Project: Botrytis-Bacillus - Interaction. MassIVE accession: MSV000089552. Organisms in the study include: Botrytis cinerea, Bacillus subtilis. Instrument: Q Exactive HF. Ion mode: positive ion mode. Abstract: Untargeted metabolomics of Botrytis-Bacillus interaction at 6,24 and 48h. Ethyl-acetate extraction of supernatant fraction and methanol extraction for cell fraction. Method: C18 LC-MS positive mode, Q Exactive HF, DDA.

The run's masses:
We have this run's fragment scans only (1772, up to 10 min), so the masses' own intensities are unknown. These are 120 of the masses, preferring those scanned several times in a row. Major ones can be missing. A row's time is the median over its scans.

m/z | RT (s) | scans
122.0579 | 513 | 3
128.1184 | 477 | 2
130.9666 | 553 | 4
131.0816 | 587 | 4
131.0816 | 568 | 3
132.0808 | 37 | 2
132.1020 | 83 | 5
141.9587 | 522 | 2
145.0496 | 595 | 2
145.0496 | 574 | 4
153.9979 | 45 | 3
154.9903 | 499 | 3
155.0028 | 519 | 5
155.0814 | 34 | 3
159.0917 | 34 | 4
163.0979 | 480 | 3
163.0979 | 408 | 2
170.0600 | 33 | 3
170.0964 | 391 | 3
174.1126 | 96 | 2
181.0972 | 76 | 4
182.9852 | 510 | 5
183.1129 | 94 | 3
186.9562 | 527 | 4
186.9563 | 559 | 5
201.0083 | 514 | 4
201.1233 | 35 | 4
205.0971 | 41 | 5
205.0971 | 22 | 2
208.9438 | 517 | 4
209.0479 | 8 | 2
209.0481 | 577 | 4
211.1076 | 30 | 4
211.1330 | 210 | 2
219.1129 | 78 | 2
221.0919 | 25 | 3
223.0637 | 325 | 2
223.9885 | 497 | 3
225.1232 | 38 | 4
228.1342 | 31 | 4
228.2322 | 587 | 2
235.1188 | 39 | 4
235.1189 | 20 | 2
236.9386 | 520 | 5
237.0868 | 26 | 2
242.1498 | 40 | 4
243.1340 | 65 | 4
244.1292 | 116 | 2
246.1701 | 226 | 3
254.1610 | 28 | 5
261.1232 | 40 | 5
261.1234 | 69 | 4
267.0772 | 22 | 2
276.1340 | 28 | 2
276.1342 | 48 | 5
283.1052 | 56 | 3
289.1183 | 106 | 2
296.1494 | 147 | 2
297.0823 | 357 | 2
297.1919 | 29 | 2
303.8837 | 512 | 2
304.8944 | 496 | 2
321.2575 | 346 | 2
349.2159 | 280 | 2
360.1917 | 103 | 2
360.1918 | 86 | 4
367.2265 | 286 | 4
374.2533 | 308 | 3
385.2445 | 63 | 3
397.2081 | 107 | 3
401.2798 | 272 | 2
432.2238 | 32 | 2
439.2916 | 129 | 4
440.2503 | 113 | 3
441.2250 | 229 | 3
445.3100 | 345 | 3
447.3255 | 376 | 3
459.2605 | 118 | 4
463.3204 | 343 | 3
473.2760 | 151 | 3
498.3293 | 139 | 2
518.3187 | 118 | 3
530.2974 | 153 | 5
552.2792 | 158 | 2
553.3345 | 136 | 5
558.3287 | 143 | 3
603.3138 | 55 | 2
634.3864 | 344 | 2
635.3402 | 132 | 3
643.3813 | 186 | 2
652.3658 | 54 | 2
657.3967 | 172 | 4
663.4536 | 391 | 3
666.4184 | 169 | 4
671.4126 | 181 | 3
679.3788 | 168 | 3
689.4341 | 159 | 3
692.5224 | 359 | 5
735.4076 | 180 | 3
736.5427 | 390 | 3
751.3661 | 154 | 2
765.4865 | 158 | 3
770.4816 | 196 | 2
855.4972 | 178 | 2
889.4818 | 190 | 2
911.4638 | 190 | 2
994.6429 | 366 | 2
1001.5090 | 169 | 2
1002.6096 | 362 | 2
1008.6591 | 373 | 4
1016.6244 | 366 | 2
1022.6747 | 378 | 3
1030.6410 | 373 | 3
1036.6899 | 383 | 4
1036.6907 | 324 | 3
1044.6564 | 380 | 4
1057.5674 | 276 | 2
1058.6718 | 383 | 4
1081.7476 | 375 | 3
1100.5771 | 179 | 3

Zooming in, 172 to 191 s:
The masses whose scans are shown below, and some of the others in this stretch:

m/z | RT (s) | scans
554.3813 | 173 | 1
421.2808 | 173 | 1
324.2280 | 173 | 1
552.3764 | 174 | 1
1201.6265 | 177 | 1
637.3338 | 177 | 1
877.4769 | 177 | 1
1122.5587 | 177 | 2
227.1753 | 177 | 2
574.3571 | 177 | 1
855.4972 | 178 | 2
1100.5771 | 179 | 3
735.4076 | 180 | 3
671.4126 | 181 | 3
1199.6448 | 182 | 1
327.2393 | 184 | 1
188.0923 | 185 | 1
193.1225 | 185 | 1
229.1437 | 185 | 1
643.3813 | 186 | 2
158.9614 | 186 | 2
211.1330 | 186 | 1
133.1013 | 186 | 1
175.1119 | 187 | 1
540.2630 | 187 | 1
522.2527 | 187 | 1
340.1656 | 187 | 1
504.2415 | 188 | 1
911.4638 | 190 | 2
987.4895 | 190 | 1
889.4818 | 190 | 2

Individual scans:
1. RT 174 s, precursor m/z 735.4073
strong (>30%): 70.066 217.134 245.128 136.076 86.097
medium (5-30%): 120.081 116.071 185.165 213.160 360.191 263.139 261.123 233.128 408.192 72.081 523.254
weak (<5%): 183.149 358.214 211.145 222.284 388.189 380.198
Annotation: Likely formula C39H54N6O8 ([M+H]+, ion C39H55N6O8+). Likely class: Polypeptides.
Fragment ions:
  523.254 C23H35N6O8+
  408.192 C23H26N3O4+
  360.191 C19H26N3O4+
  263.139 C14H19N2O3+
  261.123 C14H17N2O3+
  245.128 C14H17N2O2+
  233.128 C13H17N2O2+
  217.134 C13H17N2O+
  213.160 C11H21N2O2+
  185.165 C10H21N2O+
  136.076 C8H10NO+
  120.081 C8H10N+
  116.071 C5H10NO2+
  86.097 C5H12N+
  72.081 C4H10N+
  70.066 C4H8N+
Possible structures for C39H54N6O8 [M+H]+ (probability):
  0.51 CC(C)CC(N)C(=O)NC(C(=O)NC(Cc1ccc(O)cc1)C(=O)N1CCCC1C(=O)NC(Cc1ccccc1)C(=O)N1CCCC1C(=O)O)C(C)C
  0.49 not listed

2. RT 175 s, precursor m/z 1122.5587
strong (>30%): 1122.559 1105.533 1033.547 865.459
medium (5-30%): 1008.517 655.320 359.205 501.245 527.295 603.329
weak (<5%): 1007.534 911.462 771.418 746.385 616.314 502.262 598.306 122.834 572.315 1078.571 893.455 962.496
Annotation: Likely formula C55H77N11O13 ([M+Na]+, ion C55H77N11NaO13+). Likely class: Carboxylic acids and derivatives. Another ion of the same compound would help confirm this.
Fragment ions:
  1122.559 precursor
  1105.533 C55H74N10NaO13+ (loss of NH3)
  1078.571 C54H77N11NaO11+ (loss of CO2)

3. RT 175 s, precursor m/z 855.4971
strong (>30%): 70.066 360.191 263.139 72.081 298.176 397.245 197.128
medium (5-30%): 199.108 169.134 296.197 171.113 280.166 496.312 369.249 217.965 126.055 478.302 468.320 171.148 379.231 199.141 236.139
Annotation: [M+H]+ of C43H66N8O10; a weak lead is CC(C)C(NC(=O)C(NC(=O)C1CCCN1C(=O)C(N)C(C)O)C(C)C)C(=O)NC(C(=O)N1CCCC1C(=O)N1CCCC1C(=O)NC(Cc1ccccc1)C(=O)O)C(C)C or something close to it. Likely class: Polypeptides.
Fragment ions:
  468.320 C23H42N5O5+
  379.231 C14H31N6O6+
  360.191 C19H26N3O4+
  298.176 C14H24N3O4+
  296.197 C15H26N3O3+
  280.166 C14H22N3O3+
  263.139 C14H19N2O3+
  236.139 C12H18N3O2+
  199.108 C9H15N2O3+
  197.128 C10H17N2O2+
  171.113 C8H15N2O2+
  169.134 C9H17N2O+
  126.055 C6H8NO2+
  72.081 C4H10N+
  70.066 C4H8N+

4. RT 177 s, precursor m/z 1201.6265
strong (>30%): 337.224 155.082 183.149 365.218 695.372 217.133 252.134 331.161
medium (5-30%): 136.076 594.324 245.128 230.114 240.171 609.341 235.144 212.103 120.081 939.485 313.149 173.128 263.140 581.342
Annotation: [M+H]+ of C59H84N12O15; a weak lead is CCC(C)C(NC(=O)C1CCCN1C(=O)CNC(=O)C1CCCN1C(=O)C(Cc1ccccc1)NC(=O)C1CCCN1C(=O)C(N)Cc1ccc(O)cc1)C(=O)N1CCCC1C(=O)NC(CC(N)=O)C(=O)NC(CO)C(=O)NC(CC(C)C)C(=O)O or something close to it.
Fragment ions:
  263.140 C14H19N2O3+
  252.134 C12H18N3O3+
  245.128 C14H17N2O2+
  240.171 C12H22N3O2+
  235.144 C13H19N2O2+
  230.114 C9H16N3O4+
  217.133 C13H17N2O+
  212.103 C9H14N3O3+
  183.149 C10H19N2O+
  173.128 C8H17N2O2+
  155.082 C7H11N2O2+
  136.076 C8H10NO+
  120.081 C8H10N+

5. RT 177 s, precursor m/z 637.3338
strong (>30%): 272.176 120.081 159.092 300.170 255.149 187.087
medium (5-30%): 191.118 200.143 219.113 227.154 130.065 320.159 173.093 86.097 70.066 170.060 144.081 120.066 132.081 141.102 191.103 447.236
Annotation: Likely formula C33H44N6O7 ([M+H]+, ion C33H45N6O7+). Likely class: Polypeptides.
Fragment ions:
  447.236 C21H31N6O5+ (loss of C12H14O2)
  300.170 C17H22N3O2+
  272.176 C16H22N3O+
  255.149 C16H19N2O+
  227.154 C15H19N2+
  219.113 C12H15N2O2+
  200.143 C14H18N+
  191.118 C11H15N2O+
  191.103 C7H15N2O4+
  187.087 C11H11N2O+
  173.093 C7H13N2O3+
  170.060 C11H8NO+
  159.092 C10H11N2+
  144.081 C10H10N+
  141.102 C7H13N2O+
  132.081 C9H10N+
  130.065 C9H8N+
  120.081 C8H10N+
  120.066 C4H10NO3+
  86.097 C5H12N+
  70.066 C4H8N+

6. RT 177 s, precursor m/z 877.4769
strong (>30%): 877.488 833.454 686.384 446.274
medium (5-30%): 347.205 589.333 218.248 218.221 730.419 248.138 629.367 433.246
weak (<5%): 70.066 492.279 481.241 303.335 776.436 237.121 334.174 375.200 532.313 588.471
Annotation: Comes out with scan 3, and together they fit one molecule, C43H66N8O10, as [M+H]+ there and [M+Na]+ here. The ion is then C43H66N8NaO10+.
Fragment ions:
  877.488 precursor
  833.454 C41H62N8NaO9+ (loss of C2H4O)
  730.419 C41H56N5O7+
  686.384 C32H53N7NaO8+ (loss of C11H13NO2)
  248.138 C11H19N3NaO2+
  70.066 C4H8N+
Possible structures for C43H66N8O10 [M+Na]+ (probability):
  0.48 CC(C)C(NC(=O)C(NC(=O)C1CCCN1C(=O)C(N)C(C)O)C(C)C)C(=O)NC(C(=O)N1CCCC1C(=O)N1CCCC1C(=O)NC(Cc1ccccc1)C(=O)O)C(C)C
  0.52 not listed

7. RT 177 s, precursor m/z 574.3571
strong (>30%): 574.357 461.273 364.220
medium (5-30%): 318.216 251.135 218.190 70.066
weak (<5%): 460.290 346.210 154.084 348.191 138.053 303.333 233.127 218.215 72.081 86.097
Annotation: Likely formula C28H49N5O6 ([M+Na]+, ion C28H49N5NaO6+).
Fragment ions:
  574.357 precursor
  461.273 C22H38N4NaO5+ (loss of C6H11NO)
  460.290 C22H39N5NaO4+ (loss of C6H10O2)
  346.210 C17H29N3NaO3+
  318.216 C16H29N3NaO2+
  251.135 C8H19N4O5+
  154.084 C6H13NNaO2+
  138.053 C5H9NNaO2+
  70.066 C4H8N+
Possible structures for C28H49N5O6 [M+Na]+ (probability):
  0.14 CCC(C)C(N)C(=O)N1CCCC1C(=O)NC(C(=O)N1CCCC1C(=O)NC(C(=O)O)C(C)CC)C(C)CC (in silico)
  0.07 CC(C)CC(N)C(=O)N1CCCC1C(=O)NC(CC(C)C)C(=O)N1CCCC1C(=O)NC(CC(C)C)C(=O)O
  0.79 not listed

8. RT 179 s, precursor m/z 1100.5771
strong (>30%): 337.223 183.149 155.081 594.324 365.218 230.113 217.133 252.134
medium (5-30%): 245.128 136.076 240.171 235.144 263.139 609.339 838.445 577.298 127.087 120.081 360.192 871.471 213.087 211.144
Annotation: Appears at about the same time as scan 2, and the two masses fit one molecule, C55H77N11O13, as [M+Na]+ there and [M+H]+ here. [M+H]+ of C55H77N11O13; a weak lead is CCC(C)C(NC(=O)C1CCCN1C(=O)CNC(=O)C1CCCN1C(=O)C(Cc1ccccc1)NC(=O)C1CCCN1C(=O)C(Cc1ccc(O)cc1)NC(=O)C(N)C(C)C)C(=O)N1CCCC1C(=O)NC(CC(N)=O)C(=O)O or something close to it. Likely class: Carboxylic acids and derivatives.
Fragment ions:
  360.192 C19H26N3O4+
  263.139 C14H19N2O3+
  252.134 C12H18N3O3+
  245.128 C14H17N2O2+
  240.171 C12H22N3O2+
  235.144 C13H19N2O2+
  230.113 C9H16N3O4+
  217.133 C13H17N2O+
  213.087 C9H13N2O4+
  211.144 C11H19N2O2+
  183.149 C10H19N2O+
  155.081 C7H11N2O2+
  136.076 C8H10NO+
  127.087 C6H11N2O+
  120.081 C8H10N+
Possible structures for C55H77N11O13 [M+H]+ (probability):
  0.20 CCC(C)C(NC(=O)C1CCCN1C(=O)CNC(=O)C1CCCN1C(=O)C(Cc1ccccc1)NC(=O)C1CCCN1C(=O)C(Cc1ccc(O)cc1)NC(=O)C(N)C(C)C)C(=O)N1CCCC1C(=O)NC(CC(N)=O)C(=O)O
  0.80 not listed

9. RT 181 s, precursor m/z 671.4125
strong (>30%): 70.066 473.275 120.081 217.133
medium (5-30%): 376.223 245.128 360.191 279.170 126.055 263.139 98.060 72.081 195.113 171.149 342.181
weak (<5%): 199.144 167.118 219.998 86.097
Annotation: [M+H]+ of C35H54N6O7; a weak lead is CC(C)CC(NC(=O)C(Cc1ccccc1)NC(=O)C1CCCN1C(=O)C1CCCN1C(=O)C(NC(=O)C(N)C(C)C)C(C)C)C(=O)O or something close to it. Likely class: Polypeptides.
Fragment ions:
  473.275 C25H37N4O5+ (loss of C10H18N2O2)
  376.223 C20H30N3O4+
  360.191 C19H26N3O4+
  342.181 C19H24N3O3+
  279.170 C15H23N2O3+
  263.139 C14H19N2O3+
  245.128 C14H17N2O2+
  217.133 C13H17N2O+
  199.144 C10H19N2O2+
  195.113 C10H15N2O2+
  171.149 C9H19N2O+
  167.118 C9H15N2O+
  126.055 C6H8NO2+
  120.081 C8H10N+
  98.060 C5H8NO+
  72.081 C4H10N+
  70.066 C4H8N+

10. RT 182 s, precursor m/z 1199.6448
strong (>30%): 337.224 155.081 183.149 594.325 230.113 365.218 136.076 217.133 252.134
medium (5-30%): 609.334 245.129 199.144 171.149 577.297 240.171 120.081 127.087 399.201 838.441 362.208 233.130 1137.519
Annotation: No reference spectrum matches. No confident formula. Fragments with one fitting formula: 155.081 C7H11N2O2+, 136.076 C8H10NO+, 127.087 C6H11N2O+, 120.081 C8H10N+.

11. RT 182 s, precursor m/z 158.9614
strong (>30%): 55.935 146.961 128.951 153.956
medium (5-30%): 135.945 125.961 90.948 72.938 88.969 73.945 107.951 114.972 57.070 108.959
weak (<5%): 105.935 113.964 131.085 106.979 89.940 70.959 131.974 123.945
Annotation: Reads as salt cluster ion.

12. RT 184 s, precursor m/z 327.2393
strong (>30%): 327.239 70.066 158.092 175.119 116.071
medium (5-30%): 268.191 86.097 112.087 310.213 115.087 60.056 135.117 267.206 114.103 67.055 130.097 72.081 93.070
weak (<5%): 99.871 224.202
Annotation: Likely formula C16H30N4O3 ([M+H]+, ion C16H31N4O3+). Likely class: Carboxylic acids and derivatives.
Fragment ions:
  327.239 precursor
  310.213 C16H28N3O3+ (loss of NH3)
  268.191 C15H26NO3+ (loss of CH5N3)
  175.119 C6H15N4O2+ (loss of C10H16O)
  158.092 C6H12N3O2+ (loss of C10H19NO)
  135.117 C10H15+ (loss of C6H16N4O3)
  130.097 C5H12N3O+ (loss of C11H19NO2)
  116.071 C5H10NO2+
  115.087 C5H11N2O+
  114.103 C5H12N3+
  112.087 C5H10N3+
  93.070 C7H9+
  86.097 C5H12N+
  72.081 C4H10N+
  70.066 C4H8N+
  67.055 C5H7+

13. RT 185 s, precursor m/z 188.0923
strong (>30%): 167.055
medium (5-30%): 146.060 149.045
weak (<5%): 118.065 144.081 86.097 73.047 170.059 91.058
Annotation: Reads as siloxane background ion.

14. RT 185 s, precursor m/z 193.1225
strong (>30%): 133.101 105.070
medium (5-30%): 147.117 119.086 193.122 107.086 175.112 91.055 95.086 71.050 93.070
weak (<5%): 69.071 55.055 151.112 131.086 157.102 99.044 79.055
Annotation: Composition C12H17O2+; not identified further.
Fragment ions:
  193.122 precursor
  175.112 C12H15O+ (loss of H2O)
  147.117 C11H15+ (loss of CH2O2)
  133.101 C10H13+ (loss of C2H4O2)
  119.086 C9H11+ (loss of C3H6O2)
  107.086 C8H11+ (loss of C4H6O2)
  105.070 C8H9+ (loss of C4H8O2)
  95.086 C7H11+ (loss of C5H6O2)
  93.070 C7H9+ (loss of C5H8O2)
  91.055 C7H7+ (loss of C5H10O2)
  71.050 C4H7O+ (loss of C8H10O)
  69.071 C5H9+ (loss of C7H8O2)

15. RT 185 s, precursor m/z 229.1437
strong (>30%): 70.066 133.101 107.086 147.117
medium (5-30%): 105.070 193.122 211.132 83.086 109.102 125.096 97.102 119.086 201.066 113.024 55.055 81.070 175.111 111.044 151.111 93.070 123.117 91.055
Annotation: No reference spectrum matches. No confident formula. Precursor loses H2O to 211.132, 2 H2O to 193.122, C5H8O4 to 97.102, C6H10O4 to 83.086. Fragments with one fitting formula: 125.096 C8H13O+, 123.117 C9H15+, 113.024 C5H5O3+, 111.044 C6H7O2+, 109.102 C8H13+, 107.086 C8H11+, 97.102 C7H13+, 93.070 C7H9+, 83.086 C6H11+, 81.070 C6H9+, 70.066 C4H8N+, 55.055 C4H7+.

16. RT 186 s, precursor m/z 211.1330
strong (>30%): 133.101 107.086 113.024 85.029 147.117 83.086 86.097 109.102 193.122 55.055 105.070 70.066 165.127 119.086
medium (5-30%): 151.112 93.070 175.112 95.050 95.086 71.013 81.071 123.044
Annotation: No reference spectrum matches. No confident formula. Precursor loses H2O to 193.122, CH2O2 to 165.127, C2H4O2 to 151.112, CH2O2 + H2O to 147.117. Fragments with one fitting formula: 165.127 C11H17O+, 151.112 C10H15O+, 147.117 C11H15+, 133.101 C10H13+, 123.044 C7H7O2+, 119.086 C9H11+, 113.024 C5H5O3+, 109.102 C8H13+, 107.086 C8H11+, 105.070 C8H9+, 95.086 C7H11+, 95.050 C6H7O+, 93.070 C7H9+, 86.097 C5H12N+, 85.029 C4H5O2+, 83.086 C6H11+, 81.071 C6H9+, 71.013 C3H3O2+.

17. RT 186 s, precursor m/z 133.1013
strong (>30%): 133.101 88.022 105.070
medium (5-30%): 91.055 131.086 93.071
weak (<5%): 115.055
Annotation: Composition C10H13+; not identified further.
Fragment ions:
  133.101 precursor
  105.070 C8H9+ (loss of C2H4)
  93.071 C7H9+ (loss of C3H4)
  91.055 C7H7+ (loss of C3H6)

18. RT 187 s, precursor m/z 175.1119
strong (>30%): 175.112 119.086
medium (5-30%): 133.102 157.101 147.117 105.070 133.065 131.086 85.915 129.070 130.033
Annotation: Composition C12H15O+; not identified further.
Fragment ions:
  175.112 precursor
  157.101 C12H13+ (loss of H2O)
  147.117 C11H15+ (loss of CO)
  133.102 C10H13+ (loss of C2H2O)
  133.065 C9H9O+ (loss of C3H6)
  131.086 C10H11+ (loss of C2H4O)
  129.070 C10H9+ (loss of C2H6O)
  119.086 C9H11+ (loss of C3H4O)
  105.070 C8H9+ (loss of C4H6O)

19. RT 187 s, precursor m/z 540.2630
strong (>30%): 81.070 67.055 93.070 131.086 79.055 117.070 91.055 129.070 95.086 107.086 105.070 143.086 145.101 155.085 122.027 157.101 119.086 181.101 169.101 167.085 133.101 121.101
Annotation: Best ion formula, uncertain: C27H42NO8S+.
Fragment ions:
  181.101 C14H13+
  169.101 C13H13+
  167.085 C13H11+
  157.101 C12H13+
  155.085 C12H11+
  145.101 C11H13+
  143.086 C11H11+
  133.101 C10H13+
  131.086 C10H11+
  129.070 C10H9+
  122.027 C3H8NO2S+
  121.101 C9H13+
  119.086 C9H11+
  117.070 C9H9+
  107.086 C8H11+
  105.070 C8H9+
  95.086 C7H11+
  93.070 C7H9+
  91.055 C7H7+
  81.070 C6H9+
  79.055 C6H7+
  67.055 C5H7+

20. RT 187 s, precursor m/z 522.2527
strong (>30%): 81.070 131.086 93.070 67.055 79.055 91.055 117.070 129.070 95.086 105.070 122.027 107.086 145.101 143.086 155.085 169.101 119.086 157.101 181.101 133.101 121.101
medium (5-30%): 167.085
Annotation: Best ion formula, uncertain: C27H40NO7S+.
Fragment ions:
  181.101 C14H13+
  169.101 C13H13+
  167.085 C13H11+
  157.101 C12H13+
  155.085 C12H11+
  145.101 C11H13+
  143.086 C11H11+
  133.101 C10H13+
  131.086 C10H11+
  129.070 C10H9+
  122.027 C3H8NO2S+
  121.101 C9H13+
  119.086 C9H11+
  117.070 C9H9+
  107.086 C8H11+
  105.070 C8H9+
  95.086 C7H11+
  93.070 C7H9+
  91.055 C7H7+
  81.070 C6H9+
  79.055 C6H7+
  67.055 C5H7+

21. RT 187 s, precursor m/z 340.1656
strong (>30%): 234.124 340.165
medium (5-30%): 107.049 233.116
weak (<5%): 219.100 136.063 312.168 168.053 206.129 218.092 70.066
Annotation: Likely formula C19H21N3O3 ([M+H]+, ion C19H22N3O3+).
Fragment ions:
  340.165 precursor
  234.124 C12H16N3O2+ (loss of C7H6O)
  233.116 C12H15N3O2+•
  107.049 C7H7O+

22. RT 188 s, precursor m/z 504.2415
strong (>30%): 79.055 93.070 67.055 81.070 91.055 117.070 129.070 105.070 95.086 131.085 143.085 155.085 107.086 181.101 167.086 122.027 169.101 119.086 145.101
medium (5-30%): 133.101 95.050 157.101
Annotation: Best ion formula, uncertain: C27H38NO6S+.
Fragment ions:
  181.101 C14H13+
  169.101 C13H13+
  167.086 C13H11+
  157.101 C12H13+
  155.085 C12H11+
  145.101 C11H13+
  143.085 C11H11+
  133.101 C10H13+
  131.085 C10H11+
  129.070 C10H9+
  122.027 C3H8NO2S+
  119.086 C9H11+
  117.070 C9H9+
  107.086 C8H11+
  105.070 C8H9+
  95.086 C7H11+
  95.050 C6H7O+
  93.070 C7H9+
  91.055 C7H7+
  81.070 C6H9+
  79.055 C6H7+
  67.055 C5H7+

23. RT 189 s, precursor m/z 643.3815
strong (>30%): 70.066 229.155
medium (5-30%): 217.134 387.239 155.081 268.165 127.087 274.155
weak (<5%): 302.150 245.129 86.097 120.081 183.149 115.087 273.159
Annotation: Likely formula C33H50N6O7 ([M+H]+, ion C33H51N6O7+). Likely class: Polypeptides.
Fragment ions:
  274.155 C15H20N3O2+
  229.155 C11H21N2O3+
  217.134 C13H17N2O+
  155.081 C7H11N2O2+
  127.087 C6H11N2O+
  70.066 C4H8N+

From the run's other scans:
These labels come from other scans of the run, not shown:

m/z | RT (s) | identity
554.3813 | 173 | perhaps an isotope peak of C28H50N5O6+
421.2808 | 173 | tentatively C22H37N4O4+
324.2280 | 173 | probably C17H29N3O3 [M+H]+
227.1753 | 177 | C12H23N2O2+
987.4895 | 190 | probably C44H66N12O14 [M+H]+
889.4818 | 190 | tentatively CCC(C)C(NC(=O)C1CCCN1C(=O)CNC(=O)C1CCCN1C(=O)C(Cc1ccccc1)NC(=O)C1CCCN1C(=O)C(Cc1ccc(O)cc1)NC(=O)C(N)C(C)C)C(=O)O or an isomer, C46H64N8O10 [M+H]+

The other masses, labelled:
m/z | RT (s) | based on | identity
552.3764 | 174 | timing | probably [M+H]+ of the molecule that gives 574.3571 (C28H49N5O6)
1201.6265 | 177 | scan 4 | tentatively CCC(C)C(NC(=O)C1CCCN1C(=O)CNC(=O)C1CCCN1C(=O)C(Cc1ccccc1)NC(=O)C1CCCN1C(=O)C(N)Cc1ccc(O)cc1)C(=O)N1CCCC1C(=O)NC(CC(N)=O)C(=O)NC(CO)C(=O)NC(CC(C)C)C(=O)O or an isomer, C59H84N12O15 [M+H]+
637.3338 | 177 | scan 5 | probably C33H44N6O7 [M+H]+
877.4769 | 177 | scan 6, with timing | probably [M+Na]+ of the molecule that gives 855.4972 (C43H66N8O10)
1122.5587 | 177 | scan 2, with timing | probably [M+Na]+ of the molecule that gives 1100.5771 (C55H77N11O13)
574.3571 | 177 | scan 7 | probably C28H49N5O6 [M+Na]+
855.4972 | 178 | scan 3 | tentatively CC(C)C(NC(=O)C(NC(=O)C1CCCN1C(=O)C(N)C(C)O)C(C)C)C(=O)NC(C(=O)N1CCCC1C(=O)N1CCCC1C(=O)NC(Cc1ccccc1)C(=O)O)C(C)C or an isomer, C43H66N8O10 [M+H]+
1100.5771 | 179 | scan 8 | tentatively CCC(C)C(NC(=O)C1CCCN1C(=O)CNC(=O)C1CCCN1C(=O)C(Cc1ccccc1)NC(=O)C1CCCN1C(=O)C(Cc1ccc(O)cc1)NC(=O)C(N)C(C)C)C(=O)N1CCCC1C(=O)NC(CC(N)=O)C(=O)O or an isomer, C55H77N11O13 [M+H]+
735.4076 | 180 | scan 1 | probably C39H54N6O8 [M+H]+
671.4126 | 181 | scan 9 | tentatively CC(C)CC(NC(=O)C(Cc1ccccc1)NC(=O)C1CCCN1C(=O)C1CCCN1C(=O)C(NC(=O)C(N)C(C)C)C(C)C)C(=O)O or an isomer, C35H54N6O7 [M+H]+
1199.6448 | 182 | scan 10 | no label
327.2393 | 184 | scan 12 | probably C16H30N4O3 [M+H]+
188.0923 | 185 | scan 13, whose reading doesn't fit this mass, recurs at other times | no label (perhaps background, or a peak's tail)
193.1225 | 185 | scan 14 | C12H17O2+
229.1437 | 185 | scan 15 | no label
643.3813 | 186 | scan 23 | probably C33H50N6O7 [M+H]+
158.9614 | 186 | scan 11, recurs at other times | probably a salt cluster ion (perhaps background, or a peak's tail)
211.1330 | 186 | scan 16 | no label
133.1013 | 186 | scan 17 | C10H13+
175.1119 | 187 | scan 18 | C12H15O+
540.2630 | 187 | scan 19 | tentatively C27H42NO8S+
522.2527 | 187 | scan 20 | tentatively C27H40NO7S+
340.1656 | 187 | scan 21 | probably C19H21N3O3 [M+H]+
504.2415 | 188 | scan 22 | tentatively C27H38NO6S+
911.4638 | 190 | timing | probably [M+Na]+ of the molecule that gives 889.4818 (C46H64N8O10)

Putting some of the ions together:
- At 177 s, 2 masses probably come from one molecule, C28H49N5O6: 574.3571 [M+Na]+ and 552.3764 [M+H]+.
- At 178 s, 2 masses probably come from one molecule, tentatively CC(C)C(NC(=O)C(NC(=O)C1CCCN1C(=O)C(N)C(C)O)C(C)C)C(=O)NC(C(=O)N1CCCC1C(=O)N1CCCC1C(=O)NC(Cc1ccccc1)C(=O)O)C(C)C or an isomer (C43H66N8O10): 855.4972 [M+H]+ and 877.4769 [M+Na]+.
- At 179 s, 2 masses probably come from one molecule, tentatively CCC(C)C(NC(=O)C1CCCN1C(=O)CNC(=O)C1CCCN1C(=O)C(Cc1ccccc1)NC(=O)C1CCCN1C(=O)C(Cc1ccc(O)cc1)NC(=O)C(N)C(C)C)C(=O)N1CCCC1C(=O)NC(CC(N)=O)C(=O)O or an isomer (C55H77N11O13): 1100.5771 [M+H]+ and 1122.5587 [M+Na]+.
- At 190 s, 2 masses probably come from one molecule, tentatively CCC(C)C(NC(=O)C1CCCN1C(=O)CNC(=O)C1CCCN1C(=O)C(Cc1ccccc1)NC(=O)C1CCCN1C(=O)C(Cc1ccc(O)cc1)NC(=O)C(N)C(C)C)C(=O)O or an isomer (C46H64N8O10): 889.4818 [M+H]+ and 911.4638 [M+Na]+.